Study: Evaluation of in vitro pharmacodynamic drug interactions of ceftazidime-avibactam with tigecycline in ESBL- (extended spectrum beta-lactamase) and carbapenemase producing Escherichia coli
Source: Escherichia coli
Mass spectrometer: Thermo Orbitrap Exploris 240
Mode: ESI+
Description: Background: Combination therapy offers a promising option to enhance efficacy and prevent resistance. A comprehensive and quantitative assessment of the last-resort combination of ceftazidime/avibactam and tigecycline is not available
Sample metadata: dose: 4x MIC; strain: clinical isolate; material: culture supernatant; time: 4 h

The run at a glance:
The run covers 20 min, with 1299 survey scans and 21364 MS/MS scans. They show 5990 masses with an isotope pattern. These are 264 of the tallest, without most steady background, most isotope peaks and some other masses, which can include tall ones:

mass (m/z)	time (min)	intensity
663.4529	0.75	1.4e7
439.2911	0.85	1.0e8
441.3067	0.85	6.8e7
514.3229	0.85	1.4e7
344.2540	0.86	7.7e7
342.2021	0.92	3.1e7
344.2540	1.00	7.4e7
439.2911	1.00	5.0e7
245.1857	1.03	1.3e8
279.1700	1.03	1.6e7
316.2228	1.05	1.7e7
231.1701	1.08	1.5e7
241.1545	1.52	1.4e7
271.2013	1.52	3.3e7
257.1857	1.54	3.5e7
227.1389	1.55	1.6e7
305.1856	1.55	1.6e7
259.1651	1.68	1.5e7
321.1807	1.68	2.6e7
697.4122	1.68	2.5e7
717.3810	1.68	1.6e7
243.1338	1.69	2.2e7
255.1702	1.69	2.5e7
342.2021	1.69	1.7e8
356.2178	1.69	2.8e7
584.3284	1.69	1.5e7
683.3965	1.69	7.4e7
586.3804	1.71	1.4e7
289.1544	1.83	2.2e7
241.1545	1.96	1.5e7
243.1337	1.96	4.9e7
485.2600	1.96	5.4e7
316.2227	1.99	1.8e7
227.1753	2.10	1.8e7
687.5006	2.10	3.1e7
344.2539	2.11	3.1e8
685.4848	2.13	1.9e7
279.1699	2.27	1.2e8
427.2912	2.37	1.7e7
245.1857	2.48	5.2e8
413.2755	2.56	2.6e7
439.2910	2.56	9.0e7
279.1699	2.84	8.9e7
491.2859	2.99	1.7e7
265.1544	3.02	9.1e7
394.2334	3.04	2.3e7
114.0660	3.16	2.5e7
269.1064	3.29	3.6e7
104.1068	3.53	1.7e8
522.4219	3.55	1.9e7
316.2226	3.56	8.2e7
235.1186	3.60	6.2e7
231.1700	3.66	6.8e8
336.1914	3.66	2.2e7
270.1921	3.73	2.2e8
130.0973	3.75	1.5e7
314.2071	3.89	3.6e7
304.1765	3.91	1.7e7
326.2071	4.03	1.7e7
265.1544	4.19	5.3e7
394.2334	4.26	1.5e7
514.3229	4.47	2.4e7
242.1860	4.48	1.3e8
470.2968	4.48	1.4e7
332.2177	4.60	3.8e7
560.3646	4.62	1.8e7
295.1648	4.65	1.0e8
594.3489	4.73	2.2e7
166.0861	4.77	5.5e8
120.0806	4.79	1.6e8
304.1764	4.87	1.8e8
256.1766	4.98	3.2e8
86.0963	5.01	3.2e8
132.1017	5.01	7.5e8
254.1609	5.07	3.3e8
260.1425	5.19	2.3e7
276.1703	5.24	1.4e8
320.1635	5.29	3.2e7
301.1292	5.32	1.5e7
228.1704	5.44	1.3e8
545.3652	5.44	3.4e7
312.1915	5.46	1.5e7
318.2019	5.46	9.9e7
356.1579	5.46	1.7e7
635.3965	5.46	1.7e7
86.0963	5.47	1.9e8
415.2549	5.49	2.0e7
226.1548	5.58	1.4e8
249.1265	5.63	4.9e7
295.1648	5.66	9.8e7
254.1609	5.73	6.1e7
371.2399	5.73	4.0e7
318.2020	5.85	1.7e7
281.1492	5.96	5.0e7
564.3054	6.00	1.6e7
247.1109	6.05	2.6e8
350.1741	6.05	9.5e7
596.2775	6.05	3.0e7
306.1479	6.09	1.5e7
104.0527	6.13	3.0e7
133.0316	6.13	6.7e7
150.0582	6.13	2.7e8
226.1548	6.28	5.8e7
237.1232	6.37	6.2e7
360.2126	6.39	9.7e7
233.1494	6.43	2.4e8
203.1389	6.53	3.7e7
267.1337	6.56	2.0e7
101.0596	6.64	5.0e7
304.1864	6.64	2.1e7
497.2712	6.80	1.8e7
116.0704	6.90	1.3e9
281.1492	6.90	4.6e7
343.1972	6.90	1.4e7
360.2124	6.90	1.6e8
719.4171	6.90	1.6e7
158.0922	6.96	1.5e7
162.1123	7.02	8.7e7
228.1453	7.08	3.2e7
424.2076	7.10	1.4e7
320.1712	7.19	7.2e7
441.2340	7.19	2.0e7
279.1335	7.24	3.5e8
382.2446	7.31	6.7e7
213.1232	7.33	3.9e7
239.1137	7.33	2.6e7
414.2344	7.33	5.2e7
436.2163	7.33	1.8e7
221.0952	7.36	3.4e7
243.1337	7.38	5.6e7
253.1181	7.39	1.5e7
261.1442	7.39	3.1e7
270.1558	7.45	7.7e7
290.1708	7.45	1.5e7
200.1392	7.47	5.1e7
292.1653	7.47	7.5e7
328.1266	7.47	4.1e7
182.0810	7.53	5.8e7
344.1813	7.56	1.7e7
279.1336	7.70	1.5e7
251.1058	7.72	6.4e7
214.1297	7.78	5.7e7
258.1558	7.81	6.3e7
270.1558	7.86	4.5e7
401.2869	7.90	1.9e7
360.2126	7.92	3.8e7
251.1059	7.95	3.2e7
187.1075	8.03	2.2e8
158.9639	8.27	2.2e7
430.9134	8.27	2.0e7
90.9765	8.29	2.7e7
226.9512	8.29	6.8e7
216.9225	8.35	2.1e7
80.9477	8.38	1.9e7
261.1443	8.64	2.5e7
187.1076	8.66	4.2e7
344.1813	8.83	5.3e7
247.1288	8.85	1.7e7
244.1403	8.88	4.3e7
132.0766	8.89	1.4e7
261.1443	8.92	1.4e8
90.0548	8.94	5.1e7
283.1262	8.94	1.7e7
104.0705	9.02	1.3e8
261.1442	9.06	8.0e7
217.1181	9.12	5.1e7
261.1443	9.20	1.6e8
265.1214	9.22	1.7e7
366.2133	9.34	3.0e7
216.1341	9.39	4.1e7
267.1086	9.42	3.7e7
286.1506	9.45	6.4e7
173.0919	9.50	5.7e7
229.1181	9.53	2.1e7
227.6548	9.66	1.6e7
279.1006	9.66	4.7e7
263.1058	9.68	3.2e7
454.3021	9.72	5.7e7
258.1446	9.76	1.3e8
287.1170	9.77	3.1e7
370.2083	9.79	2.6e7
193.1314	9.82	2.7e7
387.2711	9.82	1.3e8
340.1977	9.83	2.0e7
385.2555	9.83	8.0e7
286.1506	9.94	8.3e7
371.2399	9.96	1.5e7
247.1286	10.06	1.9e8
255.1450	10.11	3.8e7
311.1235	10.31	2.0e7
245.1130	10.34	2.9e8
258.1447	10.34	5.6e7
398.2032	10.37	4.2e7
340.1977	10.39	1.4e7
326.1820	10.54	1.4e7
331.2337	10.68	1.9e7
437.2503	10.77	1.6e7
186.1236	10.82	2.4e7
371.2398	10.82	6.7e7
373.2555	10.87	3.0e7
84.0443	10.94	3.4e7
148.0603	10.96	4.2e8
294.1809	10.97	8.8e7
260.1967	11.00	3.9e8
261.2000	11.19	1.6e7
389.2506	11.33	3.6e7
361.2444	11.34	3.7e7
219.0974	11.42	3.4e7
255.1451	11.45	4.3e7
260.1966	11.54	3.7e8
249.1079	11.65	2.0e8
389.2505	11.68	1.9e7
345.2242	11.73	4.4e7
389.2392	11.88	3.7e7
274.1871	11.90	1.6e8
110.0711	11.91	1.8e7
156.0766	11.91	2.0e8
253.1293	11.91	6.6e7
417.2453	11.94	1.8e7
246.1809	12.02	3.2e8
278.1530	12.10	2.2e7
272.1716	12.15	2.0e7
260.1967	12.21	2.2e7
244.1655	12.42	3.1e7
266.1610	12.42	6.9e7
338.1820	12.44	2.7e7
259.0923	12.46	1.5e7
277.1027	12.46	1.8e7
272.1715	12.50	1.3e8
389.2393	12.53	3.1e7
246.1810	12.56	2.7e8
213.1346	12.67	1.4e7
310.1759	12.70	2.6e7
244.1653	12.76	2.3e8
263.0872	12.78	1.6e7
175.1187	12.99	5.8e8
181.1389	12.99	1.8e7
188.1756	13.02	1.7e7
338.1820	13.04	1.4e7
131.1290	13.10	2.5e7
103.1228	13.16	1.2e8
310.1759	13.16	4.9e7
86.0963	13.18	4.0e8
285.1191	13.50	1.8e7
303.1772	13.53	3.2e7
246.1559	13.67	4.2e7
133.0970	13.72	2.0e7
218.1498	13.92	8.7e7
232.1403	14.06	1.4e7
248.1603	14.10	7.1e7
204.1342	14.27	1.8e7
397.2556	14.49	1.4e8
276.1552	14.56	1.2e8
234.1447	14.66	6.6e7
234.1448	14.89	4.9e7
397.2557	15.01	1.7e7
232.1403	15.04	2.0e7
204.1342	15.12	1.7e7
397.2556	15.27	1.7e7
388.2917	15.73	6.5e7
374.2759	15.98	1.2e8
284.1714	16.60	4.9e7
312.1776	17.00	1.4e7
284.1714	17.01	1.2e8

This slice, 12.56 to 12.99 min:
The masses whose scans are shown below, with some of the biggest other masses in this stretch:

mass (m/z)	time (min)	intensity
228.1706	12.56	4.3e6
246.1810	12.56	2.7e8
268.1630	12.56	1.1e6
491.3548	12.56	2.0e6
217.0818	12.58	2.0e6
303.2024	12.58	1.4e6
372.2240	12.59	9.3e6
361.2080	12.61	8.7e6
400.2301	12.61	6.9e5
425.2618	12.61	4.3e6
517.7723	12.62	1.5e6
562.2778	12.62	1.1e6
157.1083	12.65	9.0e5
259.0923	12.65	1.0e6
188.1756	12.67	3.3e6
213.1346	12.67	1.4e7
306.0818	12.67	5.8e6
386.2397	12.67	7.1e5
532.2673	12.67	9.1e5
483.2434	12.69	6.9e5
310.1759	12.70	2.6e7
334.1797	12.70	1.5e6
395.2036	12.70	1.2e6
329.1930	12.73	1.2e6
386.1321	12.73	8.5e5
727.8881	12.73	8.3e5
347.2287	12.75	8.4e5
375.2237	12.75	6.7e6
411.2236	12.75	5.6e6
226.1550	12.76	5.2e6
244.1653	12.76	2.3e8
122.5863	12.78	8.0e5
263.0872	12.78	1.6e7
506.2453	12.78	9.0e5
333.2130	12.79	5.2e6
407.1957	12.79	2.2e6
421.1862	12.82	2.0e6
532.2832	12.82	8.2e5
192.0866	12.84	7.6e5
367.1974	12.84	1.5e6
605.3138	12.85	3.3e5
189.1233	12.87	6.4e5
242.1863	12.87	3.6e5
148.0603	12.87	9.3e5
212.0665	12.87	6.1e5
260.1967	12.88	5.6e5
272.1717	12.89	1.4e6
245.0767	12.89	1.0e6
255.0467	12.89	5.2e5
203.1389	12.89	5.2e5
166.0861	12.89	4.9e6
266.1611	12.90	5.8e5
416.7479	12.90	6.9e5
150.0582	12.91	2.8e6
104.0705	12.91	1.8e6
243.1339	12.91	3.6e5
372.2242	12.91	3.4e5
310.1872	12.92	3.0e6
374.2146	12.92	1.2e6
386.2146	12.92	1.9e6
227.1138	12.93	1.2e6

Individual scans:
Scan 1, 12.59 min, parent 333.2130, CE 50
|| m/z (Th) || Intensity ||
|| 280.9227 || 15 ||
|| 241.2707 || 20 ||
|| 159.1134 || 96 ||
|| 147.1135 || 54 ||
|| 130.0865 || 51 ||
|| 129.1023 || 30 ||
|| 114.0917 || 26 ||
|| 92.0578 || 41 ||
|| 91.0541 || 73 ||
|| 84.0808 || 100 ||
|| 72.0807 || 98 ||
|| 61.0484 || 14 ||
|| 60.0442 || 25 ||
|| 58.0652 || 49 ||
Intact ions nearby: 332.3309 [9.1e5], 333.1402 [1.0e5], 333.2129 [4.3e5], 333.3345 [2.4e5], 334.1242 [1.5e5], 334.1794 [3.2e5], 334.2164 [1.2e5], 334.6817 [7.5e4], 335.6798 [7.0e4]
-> Tentatively valylseryllysine, CC(C)C(N)C(=O)NC(CO)C(=O)NC(CCCCN)C(=O)O or a related isomer (C14H28N4O5, [M+H]+). Class: Polypeptides.
Chance of each structure for C14H28N4O5 [M+H]+:
  valylseryllysine, CC(C)C(N)C(=O)NC(CO)C(=O)NC(CCCCN)C(=O)O: 0.36
  serylvalyllysine, CC(C)C(NC(=O)C(N)CO)C(=O)NC(CCCCN)C(=O)O: 0.08
  something else: 0.56
Fragment ions:
  m/z 159.1134 C7H15N2O2+
  m/z 147.1135 C6H15N2O2+
  m/z 130.0865 C6H12NO2+
  m/z 129.1023 C6H13N2O+
  m/z 114.0917 C6H12NO+
  m/z 91.0541 C7H7+
  m/z 84.0808 C5H10N+
  m/z 72.0807 C4H10N+
  m/z 60.0442 C2H6NO+
  m/z 58.0652 C3H8N+

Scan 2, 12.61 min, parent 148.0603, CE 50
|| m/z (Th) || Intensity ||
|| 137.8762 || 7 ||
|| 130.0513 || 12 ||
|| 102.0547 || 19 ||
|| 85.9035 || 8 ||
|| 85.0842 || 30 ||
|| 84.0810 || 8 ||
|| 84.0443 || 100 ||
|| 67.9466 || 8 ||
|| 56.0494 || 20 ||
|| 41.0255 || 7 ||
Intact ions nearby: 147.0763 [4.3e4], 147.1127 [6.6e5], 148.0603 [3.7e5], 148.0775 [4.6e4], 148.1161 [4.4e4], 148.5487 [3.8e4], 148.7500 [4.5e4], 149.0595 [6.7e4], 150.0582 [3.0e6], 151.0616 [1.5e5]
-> Likely glutamic acid, NC(CCC(=O)O)C(=O)O or a close isomer (C5H9NO4, [M+H]+). Class: Carboxylic acids and derivatives.
Chance of each structure for C5H9NO4 [M+H]+:
  glutamic acid, NC(CCC(=O)O)C(=O)O: 0.44
  something else: 0.56
Fragment ions:
  m/z 102.0547 C4H8NO2+
  m/z 84.0443 C4H6NO+
  m/z 56.0494 C3H6N+

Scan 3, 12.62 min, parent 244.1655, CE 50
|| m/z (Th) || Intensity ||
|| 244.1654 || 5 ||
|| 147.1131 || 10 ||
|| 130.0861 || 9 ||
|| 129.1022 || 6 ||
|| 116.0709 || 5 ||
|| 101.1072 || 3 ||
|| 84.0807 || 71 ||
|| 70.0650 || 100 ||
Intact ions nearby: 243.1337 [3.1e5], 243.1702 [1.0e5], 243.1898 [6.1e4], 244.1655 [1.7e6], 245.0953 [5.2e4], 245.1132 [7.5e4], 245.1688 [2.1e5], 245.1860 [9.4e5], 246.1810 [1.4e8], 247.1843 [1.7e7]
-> Tentatively Lysylproline, NCCCCC(N)C(=O)N1CCCC1C(=O)O or a related isomer (C11H21N3O3, [M+H]+). Class: Carboxylic acids and derivatives.
Chance of each structure for C11H21N3O3 [M+H]+:
  Lysylproline, NCCCCC(N)C(=O)N1CCCC1C(=O)O: 0.17
  prolyllysine, NCCCCC(NC(=O)C1CCCN1)C(=O)O: 0.14
  something else: 0.69
Fragment ions:
  m/z 244.1654 C11H22N3O3+ (precursor)
  m/z 147.1131 C6H15N2O2+
  m/z 130.0861 C6H12NO2+
  m/z 129.1022 C6H13N2O+
  m/z 116.0709 C5H10NO2+
  m/z 84.0807 C5H10N+
  m/z 70.0650 C4H8N+

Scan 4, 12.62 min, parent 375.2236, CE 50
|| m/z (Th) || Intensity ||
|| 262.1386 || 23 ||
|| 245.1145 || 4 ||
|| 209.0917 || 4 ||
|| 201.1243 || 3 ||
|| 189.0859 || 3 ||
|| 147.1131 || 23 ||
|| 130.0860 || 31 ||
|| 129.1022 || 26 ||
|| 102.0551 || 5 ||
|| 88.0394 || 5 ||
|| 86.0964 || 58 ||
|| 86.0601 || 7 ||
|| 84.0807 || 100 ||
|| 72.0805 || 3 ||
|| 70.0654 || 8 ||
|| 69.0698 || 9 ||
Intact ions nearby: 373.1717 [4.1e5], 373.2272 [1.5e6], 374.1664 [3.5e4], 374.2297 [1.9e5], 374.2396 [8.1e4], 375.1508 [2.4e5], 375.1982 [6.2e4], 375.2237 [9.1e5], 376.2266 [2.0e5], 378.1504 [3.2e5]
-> Ion C16H31N4O6+, likely [M+H]+ of C16H30N4O6; structure open.
Chance of each structure for C16H30N4O6 [M+H]+:
  isoleucylaspartyllysine, CCC(C)C(N)C(=O)NC(CC(=O)O)C(=O)NC(CCCCN)C(=O)O: 0.24
  leucylaspartyllysine, CC(C)CC(N)C(=O)NC(CC(=O)O)C(=O)NC(CCCCN)C(=O)O: 0.07
  something else: 0.69
Fragment ions:
  m/z 262.1386 C10H20N3O5+
  m/z 147.1131 C6H15N2O2+
  m/z 130.0860 C6H12NO2+
  m/z 129.1022 C6H13N2O+
  m/z 102.0551 C4H8NO2+
  m/z 88.0394 C3H6NO2+
  m/z 86.0964 C5H12N+
  m/z 86.0601 C4H8NO+
  m/z 84.0807 C5H10N+
  m/z 70.0654 C4H8N+
  m/z 69.0698 C5H9+

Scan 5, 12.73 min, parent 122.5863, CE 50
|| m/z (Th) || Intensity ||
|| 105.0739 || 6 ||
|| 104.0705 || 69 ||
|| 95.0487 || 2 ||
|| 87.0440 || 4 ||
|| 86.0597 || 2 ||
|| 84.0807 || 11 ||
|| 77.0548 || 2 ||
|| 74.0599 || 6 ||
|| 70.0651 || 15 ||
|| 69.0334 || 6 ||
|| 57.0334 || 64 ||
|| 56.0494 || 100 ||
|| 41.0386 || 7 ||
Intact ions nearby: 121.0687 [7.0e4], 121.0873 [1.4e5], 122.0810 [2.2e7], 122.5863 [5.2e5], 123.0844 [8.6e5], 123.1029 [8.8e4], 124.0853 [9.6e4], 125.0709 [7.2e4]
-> No confident match or formula. The spectrum may be mixed.

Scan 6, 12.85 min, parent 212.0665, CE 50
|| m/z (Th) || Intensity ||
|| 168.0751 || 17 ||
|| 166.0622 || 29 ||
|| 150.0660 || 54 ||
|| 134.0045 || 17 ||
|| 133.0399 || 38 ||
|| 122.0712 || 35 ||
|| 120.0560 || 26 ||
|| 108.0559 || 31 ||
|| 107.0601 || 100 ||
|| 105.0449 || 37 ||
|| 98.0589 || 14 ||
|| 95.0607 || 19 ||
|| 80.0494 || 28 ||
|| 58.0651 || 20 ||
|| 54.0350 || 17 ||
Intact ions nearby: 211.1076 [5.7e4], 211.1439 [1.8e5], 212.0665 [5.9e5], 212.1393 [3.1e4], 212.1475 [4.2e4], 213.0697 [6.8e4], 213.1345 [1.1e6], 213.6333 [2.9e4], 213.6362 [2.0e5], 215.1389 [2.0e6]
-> Ion C8H10N3O4+, likely [M+H]+ of C8H9N3O4; structure open.
Chance of each structure for C8H9N3O4 [M+H]+:
  O=C(O)C1Cc2[nH]cnc2C(C(=O)O)N1: 0.23
  O=C(O)C1Cc2nc[nH]c2CN1C(=O)O: 0.03
  something else: 0.74
Fragment ions:
  m/z 150.0660 C7H8N3O+
  m/z 133.0399 C7H5N2O+
  m/z 122.0712 C6H8N3+
  m/z 120.0560 C6H6N3+
  m/z 108.0559 C5H6N3+
  m/z 107.0601 C6H7N2+
  m/z 105.0449 C6H5N2+
  m/z 95.0607 C5H7N2+
  m/z 80.0494 C5H6N+

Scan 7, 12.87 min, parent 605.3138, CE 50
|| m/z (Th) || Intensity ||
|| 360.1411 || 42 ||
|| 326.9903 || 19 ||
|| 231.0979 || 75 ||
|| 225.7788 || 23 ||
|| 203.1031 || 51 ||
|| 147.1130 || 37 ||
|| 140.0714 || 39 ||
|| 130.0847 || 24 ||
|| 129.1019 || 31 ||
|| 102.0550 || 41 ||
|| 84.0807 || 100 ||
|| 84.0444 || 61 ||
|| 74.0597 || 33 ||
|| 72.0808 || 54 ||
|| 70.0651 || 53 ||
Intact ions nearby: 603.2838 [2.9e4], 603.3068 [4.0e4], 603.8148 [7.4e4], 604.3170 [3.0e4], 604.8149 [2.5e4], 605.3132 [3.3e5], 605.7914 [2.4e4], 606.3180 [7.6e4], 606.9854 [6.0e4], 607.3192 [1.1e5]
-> Ion C25H45N6O11+, likely [M+H]+ of C25H44N6O11; structure open. Class: Carboxylic acids and derivatives.
Fragment ions:
  m/z 360.1411 C16H24O9+•
  m/z 147.1130 C6H15N2O2+
  m/z 140.0714 C7H10NO2+
  m/z 129.1019 C6H13N2O+
  m/z 102.0550 C4H8NO2+
  m/z 84.0807 C5H10N+
  m/z 84.0444 C4H6NO+
  m/z 74.0597 C3H8NO+
  m/z 72.0808 C4H10N+
  m/z 70.0651 C4H8N+

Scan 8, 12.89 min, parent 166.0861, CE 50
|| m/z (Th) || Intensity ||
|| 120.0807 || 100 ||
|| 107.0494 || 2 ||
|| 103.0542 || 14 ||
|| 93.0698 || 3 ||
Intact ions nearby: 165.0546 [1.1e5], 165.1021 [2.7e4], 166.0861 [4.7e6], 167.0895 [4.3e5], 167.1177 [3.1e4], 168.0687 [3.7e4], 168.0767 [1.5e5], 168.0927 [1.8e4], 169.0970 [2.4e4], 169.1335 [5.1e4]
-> Putatively Phenylalanine (C9H11NO2, [M+H]+): NC(Cc1ccccc1)C(=O)O. Class: Organic acids and derivatives > Carboxylic acids and derivatives.
Fragment ions:
  m/z 120.0807 C8H10N+
  m/z 107.0494 C7H7O+
  m/z 103.0542 C8H7+
  m/z 93.0698 C7H9+

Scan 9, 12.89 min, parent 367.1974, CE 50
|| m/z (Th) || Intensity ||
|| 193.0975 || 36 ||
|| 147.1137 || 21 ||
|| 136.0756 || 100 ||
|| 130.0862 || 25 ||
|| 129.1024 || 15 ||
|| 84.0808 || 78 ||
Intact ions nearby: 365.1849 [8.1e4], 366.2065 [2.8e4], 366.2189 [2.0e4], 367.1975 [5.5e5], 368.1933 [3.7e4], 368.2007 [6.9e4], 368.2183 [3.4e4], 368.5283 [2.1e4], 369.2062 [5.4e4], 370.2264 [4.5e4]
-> Ion C17H27N4O5+, likely [M+H]+ of C17H26N4O5; structure open. Class: Polypeptides.
Chance of each structure for C17H26N4O5 [M+H]+:
  Gly-Tyr-Lys, NCCCCC(NC(=O)C(Cc1ccc(O)cc1)NC(=O)CN)C(=O)O: 0.48
  tyrosylglycyllysine, NCCCCC(NC(=O)CNC(=O)C(N)Cc1ccc(O)cc1)C(=O)O: 0.05
  something else: 0.47
Fragment ions:
  m/z 193.0975 C10H13N2O2+
  m/z 147.1137 C6H15N2O2+
  m/z 136.0756 C8H10NO+
  m/z 130.0862 C6H12NO2+
  m/z 129.1024 C6H13N2O+
  m/z 84.0808 C5H10N+

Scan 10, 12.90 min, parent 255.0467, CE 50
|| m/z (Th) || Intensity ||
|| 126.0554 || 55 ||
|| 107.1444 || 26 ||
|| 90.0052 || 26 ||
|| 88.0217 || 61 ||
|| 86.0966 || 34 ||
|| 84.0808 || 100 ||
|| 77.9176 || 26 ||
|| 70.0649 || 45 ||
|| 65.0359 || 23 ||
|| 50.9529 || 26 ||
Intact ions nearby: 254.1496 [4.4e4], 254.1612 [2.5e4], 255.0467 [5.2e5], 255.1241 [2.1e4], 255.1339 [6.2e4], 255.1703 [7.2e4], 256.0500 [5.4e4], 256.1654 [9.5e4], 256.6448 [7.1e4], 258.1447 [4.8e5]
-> Ion C7H15N2O4S2+, likely [M+H]+ of C7H14N2O4S2; structure open. Class: Carboxylic acids and derivatives. This scan alone may not settle the call.
Chance of each structure for C7H14N2O4S2 [M+H]+:
  Djenkolic Acid, NC(CSCSCC(N)C(=O)O)C(=O)O: 0.37
  NC(CCSSCC(N)C(=O)O)C(=O)O: 0.05
  something else: 0.58
Fragment ions:
  m/z 126.0554 C6H8NO2+
  m/z 88.0217 C3H6NS+
  m/z 86.0966 C5H12N+
  m/z 84.0808 C5H10N+
  m/z 70.0649 C4H8N+

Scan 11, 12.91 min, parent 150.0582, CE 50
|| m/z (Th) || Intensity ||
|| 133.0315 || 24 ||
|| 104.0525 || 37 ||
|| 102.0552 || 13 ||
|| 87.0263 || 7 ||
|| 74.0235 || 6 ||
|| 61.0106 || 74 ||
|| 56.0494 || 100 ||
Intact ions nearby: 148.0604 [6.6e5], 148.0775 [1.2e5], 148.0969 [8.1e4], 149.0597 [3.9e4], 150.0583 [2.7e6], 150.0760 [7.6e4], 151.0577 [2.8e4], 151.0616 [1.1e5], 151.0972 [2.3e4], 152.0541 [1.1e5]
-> Neutral formula C5H11NO2S ([M+H]+); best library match Methionine, SMILES C(CC(N)C(=O)O)SC. Class: Organic acids and derivatives / Carboxylic acids and derivatives.
Fragment ions:
  m/z 133.0315 C5H9O2S+
  m/z 104.0525 C4H10NS+
  m/z 102.0552 C4H8NO2+
  m/z 61.0106 C2H5S+
  m/z 56.0494 C3H6N+

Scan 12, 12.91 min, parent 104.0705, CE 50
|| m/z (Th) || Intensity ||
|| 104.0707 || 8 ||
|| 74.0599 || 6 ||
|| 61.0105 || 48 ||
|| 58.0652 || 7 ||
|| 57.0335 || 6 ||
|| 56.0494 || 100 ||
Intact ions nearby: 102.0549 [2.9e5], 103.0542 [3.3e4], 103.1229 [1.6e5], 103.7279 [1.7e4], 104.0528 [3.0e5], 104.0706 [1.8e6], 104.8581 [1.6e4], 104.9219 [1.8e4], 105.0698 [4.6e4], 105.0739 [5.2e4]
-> Ion formula C4H10NO2+; adduct and structure open.
Fragment ions:
  m/z 104.0707 C4H10NO2+ (precursor)
  m/z 74.0599 C3H8NO+
  m/z 58.0652 C3H8N+
  m/z 57.0335 C3H5O+
  m/z 56.0494 C3H6N+

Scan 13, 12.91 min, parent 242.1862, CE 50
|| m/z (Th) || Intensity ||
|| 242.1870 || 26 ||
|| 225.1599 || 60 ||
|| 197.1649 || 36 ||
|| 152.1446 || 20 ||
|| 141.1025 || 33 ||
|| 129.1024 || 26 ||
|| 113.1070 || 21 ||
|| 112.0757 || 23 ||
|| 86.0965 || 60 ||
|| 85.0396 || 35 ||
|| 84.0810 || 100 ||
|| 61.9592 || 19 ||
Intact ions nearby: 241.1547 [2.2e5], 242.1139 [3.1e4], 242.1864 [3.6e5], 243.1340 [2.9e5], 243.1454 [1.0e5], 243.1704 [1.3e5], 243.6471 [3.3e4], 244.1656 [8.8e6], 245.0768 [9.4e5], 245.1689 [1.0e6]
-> Ion C12H24N3O2+, likely [M+H]+ of C12H23N3O2; structure open.
Chance of each structure for C12H23N3O2 [M+H]+:
  3-(4-aminobutyl)-6-(2-methylpropyl)piperazine-2,5-dione, CC(C)CC1NC(=O)C(CCCCN)NC1=O: 0.24
  3-(4-aminobutyl)-6-[(2S)-butan-2-yl]piperazine-2,5-dione, CCC(C)C1NC(=O)C(CCCCN)NC1=O (in silico): 0.04
  something else: 0.72
Fragment ions:
  m/z 242.1870 C12H24N3O2+ (precursor)
  m/z 225.1599 C12H21N2O2+
  m/z 197.1649 C11H21N2O+
  m/z 141.1025 C7H13N2O+
  m/z 129.1024 C6H13N2O+
  m/z 113.1070 C6H13N2+
  m/z 112.0757 C6H10NO+
  m/z 86.0965 C5H12N+
  m/z 85.0396 C3H5N2O+
  m/z 84.0810 C5H10N+

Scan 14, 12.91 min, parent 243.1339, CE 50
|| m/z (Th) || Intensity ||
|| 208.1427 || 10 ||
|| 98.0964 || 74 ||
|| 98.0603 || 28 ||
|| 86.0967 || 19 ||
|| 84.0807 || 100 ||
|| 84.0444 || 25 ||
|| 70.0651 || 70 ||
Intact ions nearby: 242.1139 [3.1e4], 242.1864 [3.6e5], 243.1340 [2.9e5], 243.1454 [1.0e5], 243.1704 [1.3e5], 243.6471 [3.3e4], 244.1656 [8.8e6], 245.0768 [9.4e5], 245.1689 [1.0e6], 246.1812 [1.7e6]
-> Ion formula C11H19N2O4+; adduct and structure open.
Fragment ions:
  m/z 98.0964 C6H12N+
  m/z 98.0603 C5H8NO+
  m/z 86.0967 C5H12N+
  m/z 84.0807 C5H10N+
  m/z 84.0444 C4H6NO+
  m/z 70.0651 C4H8N+

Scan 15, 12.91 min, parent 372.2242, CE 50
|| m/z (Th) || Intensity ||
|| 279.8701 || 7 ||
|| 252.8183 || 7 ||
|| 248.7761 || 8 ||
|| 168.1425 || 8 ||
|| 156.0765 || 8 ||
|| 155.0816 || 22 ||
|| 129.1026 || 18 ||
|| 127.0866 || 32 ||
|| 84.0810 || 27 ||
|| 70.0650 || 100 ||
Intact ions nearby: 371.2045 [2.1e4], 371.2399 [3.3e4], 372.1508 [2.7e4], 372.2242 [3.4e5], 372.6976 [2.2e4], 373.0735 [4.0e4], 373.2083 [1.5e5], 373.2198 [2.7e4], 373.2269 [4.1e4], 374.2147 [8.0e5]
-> Ion C16H30N5O5+, likely [M+H]+ of C16H29N5O5; structure open. Class: Polypeptides.
Chance of each structure for C16H29N5O5 [M+H]+:
  CC(NC(=O)C1CCCN1C(=O)CNC(=O)C(N)CCCCN)C(=O)O (in silico): 0.22
  something else: 0.78
Fragment ions:
  m/z 156.0765 C6H10N3O2+
  m/z 155.0816 C7H11N2O2+
  m/z 129.1026 C6H13N2O+
  m/z 127.0866 C6H11N2O+
  m/z 84.0810 C5H10N+
  m/z 70.0650 C4H8N+

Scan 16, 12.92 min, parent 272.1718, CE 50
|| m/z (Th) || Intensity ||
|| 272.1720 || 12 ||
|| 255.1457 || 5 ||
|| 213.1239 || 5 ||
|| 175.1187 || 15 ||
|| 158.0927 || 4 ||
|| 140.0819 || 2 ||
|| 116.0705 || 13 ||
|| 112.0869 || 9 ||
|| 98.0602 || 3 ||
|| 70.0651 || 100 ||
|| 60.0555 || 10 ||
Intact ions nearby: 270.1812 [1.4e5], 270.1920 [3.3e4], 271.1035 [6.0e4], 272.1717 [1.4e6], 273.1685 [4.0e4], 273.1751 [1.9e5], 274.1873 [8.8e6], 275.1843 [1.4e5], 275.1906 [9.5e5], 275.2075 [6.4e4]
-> Ion C11H22N5O3+, likely [M+H]+ of C11H21N5O3; structure open. Class: Carboxylic acids and derivatives.
Chance of each structure for C11H21N5O3 [M+H]+:
  NC(N)=NCCCC(N)C(=O)N1CCCC1C(=O)O: 0.40
  Prolylarginine, N=C(N)NCCCC(NC(=O)C1CCCN1)C(=O)O: 0.07
  something else: 0.53
Fragment ions:
  m/z 272.1720 C11H22N5O3+ (precursor)
  m/z 255.1457 C11H19N4O3+
  m/z 213.1239 C10H17N2O3+
  m/z 175.1187 C6H15N4O2+
  m/z 158.0927 C6H12N3O2+
  m/z 116.0705 C5H10NO2+
  m/z 112.0869 C5H10N3+
  m/z 70.0651 C4H8N+

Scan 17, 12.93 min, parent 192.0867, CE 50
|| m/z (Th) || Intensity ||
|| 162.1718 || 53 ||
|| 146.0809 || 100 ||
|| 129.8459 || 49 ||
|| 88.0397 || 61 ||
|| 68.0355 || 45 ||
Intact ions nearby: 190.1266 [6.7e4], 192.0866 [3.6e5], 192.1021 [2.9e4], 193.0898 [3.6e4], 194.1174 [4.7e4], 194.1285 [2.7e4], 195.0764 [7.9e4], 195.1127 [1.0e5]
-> Ion formula C7H14NO5+; adduct and structure open. Class: Carboxylic acids and derivatives.
Fragment ions:
  m/z 146.0809 C6H12NO3+
  m/z 88.0397 C3H6NO2+

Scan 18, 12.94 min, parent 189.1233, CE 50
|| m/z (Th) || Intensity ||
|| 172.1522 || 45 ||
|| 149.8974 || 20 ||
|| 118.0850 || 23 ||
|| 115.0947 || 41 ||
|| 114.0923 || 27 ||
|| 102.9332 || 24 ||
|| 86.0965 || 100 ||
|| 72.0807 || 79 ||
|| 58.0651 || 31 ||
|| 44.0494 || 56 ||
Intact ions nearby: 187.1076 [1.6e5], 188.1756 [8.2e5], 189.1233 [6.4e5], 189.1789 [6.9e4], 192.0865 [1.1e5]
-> Ion formula C8H17N2O3+; adduct and structure open. Class: Carboxylic acids and derivatives. May be an in-source fragment.
Fragment ions:
  m/z 86.0965 C5H12N+
  m/z 72.0807 C4H10N+
  m/z 58.0651 C3H8N+
  m/z 44.0494 C2H6N+

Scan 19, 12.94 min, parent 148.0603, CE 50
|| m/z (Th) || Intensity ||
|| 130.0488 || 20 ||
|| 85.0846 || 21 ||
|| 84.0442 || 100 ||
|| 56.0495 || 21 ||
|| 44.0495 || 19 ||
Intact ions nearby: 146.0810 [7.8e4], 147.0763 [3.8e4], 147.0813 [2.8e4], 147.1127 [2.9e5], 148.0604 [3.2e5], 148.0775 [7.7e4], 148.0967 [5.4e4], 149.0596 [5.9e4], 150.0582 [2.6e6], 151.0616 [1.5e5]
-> Ion formula C5H10NO4+; adduct and structure open. Class: Carboxylic acids and derivatives.
Fragment ions:
  m/z 130.0488 C5H8NO3+
  m/z 84.0442 C4H6NO+
  m/z 56.0495 C3H6N+
  m/z 44.0495 C2H6N+

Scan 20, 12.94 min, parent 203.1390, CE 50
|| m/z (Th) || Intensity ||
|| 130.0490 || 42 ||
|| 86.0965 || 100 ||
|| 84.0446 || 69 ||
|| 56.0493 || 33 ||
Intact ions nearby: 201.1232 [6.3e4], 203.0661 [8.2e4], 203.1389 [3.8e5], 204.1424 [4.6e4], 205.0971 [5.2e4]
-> Ion C9H19N2O3+, likely [M+H]+ of C9H18N2O3; structure open. Class: Carboxylic acids and derivatives.
Fragment ions:
  m/z 130.0490 C5H8NO3+
  m/z 86.0965 C5H12N+
  m/z 84.0446 C4H6NO+
  m/z 56.0493 C3H6N+

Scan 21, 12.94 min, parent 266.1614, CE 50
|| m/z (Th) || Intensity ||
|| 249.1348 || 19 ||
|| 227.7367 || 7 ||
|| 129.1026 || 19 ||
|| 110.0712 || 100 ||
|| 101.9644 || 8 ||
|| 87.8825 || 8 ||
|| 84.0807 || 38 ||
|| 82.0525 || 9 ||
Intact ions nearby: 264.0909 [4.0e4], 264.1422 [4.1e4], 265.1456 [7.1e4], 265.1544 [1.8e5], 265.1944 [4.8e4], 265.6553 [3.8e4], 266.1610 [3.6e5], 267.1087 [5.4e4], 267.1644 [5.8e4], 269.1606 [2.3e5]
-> Ion formula C12H20N5O2+; adduct and structure open. Class: Carboxylic acids and derivatives.
Fragment ions:
  m/z 249.1348 C12H17N4O2+
  m/z 129.1026 C6H13N2O+
  m/z 110.0712 C5H8N3+
  m/z 84.0807 C5H10N+

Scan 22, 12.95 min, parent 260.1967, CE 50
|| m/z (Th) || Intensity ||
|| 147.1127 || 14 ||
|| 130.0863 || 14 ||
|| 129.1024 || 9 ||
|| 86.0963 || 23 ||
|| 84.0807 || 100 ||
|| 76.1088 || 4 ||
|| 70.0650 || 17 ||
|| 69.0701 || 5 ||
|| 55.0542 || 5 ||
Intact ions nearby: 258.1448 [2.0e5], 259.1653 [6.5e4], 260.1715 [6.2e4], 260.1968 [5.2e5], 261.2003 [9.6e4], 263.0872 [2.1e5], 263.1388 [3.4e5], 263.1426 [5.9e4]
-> Ion C12H26N3O3+, likely [M+H]+ of C12H25N3O3; structure open. Class: Carboxylic acids and derivatives.
Fragment ions:
  m/z 147.1127 C6H15N2O2+
  m/z 130.0863 C6H12NO2+
  m/z 129.1024 C6H13N2O+
  m/z 86.0963 C5H12N+
  m/z 84.0807 C5H10N+
  m/z 70.0650 C4H8N+
  m/z 69.0701 C5H9+
  m/z 55.0542 C4H7+

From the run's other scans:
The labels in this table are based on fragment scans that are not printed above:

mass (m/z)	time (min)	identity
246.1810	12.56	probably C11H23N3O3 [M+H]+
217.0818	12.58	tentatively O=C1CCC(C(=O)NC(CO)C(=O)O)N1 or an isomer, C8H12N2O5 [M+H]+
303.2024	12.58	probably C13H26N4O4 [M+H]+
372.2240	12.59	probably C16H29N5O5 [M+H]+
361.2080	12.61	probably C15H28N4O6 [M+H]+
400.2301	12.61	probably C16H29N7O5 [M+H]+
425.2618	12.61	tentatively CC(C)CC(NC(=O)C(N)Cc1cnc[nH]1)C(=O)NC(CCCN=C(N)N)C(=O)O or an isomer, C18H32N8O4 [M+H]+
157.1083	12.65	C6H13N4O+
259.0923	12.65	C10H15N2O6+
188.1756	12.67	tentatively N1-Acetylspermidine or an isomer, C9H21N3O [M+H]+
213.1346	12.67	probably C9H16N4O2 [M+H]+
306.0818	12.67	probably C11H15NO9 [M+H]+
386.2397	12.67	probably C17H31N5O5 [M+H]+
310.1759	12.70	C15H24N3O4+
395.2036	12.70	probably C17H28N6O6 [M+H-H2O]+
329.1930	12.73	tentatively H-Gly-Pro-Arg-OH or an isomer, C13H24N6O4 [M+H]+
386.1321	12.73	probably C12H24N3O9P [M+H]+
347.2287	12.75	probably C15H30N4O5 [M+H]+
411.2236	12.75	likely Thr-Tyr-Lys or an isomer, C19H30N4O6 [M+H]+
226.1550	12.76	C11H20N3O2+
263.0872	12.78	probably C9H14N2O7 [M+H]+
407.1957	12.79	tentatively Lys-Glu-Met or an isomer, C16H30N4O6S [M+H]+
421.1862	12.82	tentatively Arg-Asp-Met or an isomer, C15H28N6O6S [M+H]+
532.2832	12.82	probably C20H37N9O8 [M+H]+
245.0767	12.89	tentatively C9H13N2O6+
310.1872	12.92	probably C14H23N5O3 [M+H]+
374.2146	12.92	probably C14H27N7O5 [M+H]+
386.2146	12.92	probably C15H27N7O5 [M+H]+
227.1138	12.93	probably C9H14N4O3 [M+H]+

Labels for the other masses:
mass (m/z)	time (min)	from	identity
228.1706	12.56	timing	probably [M+H-H2O]+ of the molecule that gives 246.1810 (C11H23N3O3)
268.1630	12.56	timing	probably [M+Na]+ of the molecule that gives 246.1810 (C11H23N3O3)
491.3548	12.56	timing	probably [2M+H]+ of the molecule that gives 246.1810 (C11H23N3O3)
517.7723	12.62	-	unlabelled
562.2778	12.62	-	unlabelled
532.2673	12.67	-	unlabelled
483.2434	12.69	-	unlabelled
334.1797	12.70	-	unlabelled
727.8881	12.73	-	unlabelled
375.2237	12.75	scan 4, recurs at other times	probably C16H30N4O6 [M+H]+ (perhaps background, or a peak's tail)
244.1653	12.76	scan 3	tentatively Lysylproline or an isomer, C11H21N3O3 [M+H]+
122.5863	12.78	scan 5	unlabelled
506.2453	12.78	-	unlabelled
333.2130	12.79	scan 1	tentatively valylseryllysine or an isomer, C14H28N4O5 [M+H]+
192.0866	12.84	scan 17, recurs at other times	C7H14NO5+ (perhaps background, or a peak's tail)
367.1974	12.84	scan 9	probably C17H26N4O5 [M+H]+
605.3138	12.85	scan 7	probably C25H44N6O11 [M+H]+
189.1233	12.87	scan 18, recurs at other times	C8H17N2O3+ (perhaps background, or a peak's tail)
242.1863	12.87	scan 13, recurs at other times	probably C12H23N3O2 [M+H]+ (perhaps background, or a peak's tail)
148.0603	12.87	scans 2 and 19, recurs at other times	likely glutamic acid or an isomer, C5H9NO4 [M+H]+ (perhaps background, or a peak's tail)
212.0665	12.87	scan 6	probably C8H9N3O4 [M+H]+
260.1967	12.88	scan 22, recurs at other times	probably C12H25N3O3 [M+H]+ (perhaps background, or a peak's tail)
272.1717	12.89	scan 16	probably C11H21N5O3 [M+H]+
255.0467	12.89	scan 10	probably C7H14N2O4S2 [M+H]+
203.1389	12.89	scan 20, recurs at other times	probably C9H18N2O3 [M+H]+ (perhaps background, or a peak's tail)
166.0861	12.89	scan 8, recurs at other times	putatively Phenylalanine, C9H11NO2 [M+H]+ (perhaps background, or a peak's tail)
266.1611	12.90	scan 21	C12H20N5O2+
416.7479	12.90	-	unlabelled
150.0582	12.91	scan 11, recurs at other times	putatively Methionine, C5H11NO2S [M+H]+ (perhaps background, or a peak's tail)
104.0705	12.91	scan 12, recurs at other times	C4H10NO2+ (perhaps background, or a peak's tail)
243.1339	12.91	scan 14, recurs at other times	C11H19N2O4+ (perhaps background, or a peak's tail)
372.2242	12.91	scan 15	probably C16H29N5O5 [M+H]+

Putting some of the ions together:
- At 12.56 min, 4 masses probably come from one molecule, C11H23N3O3: 246.1810 [M+H]+, 268.1630 [M+Na]+, 228.1706 [M+H-H2O]+ and 491.3548 [2M+H]+.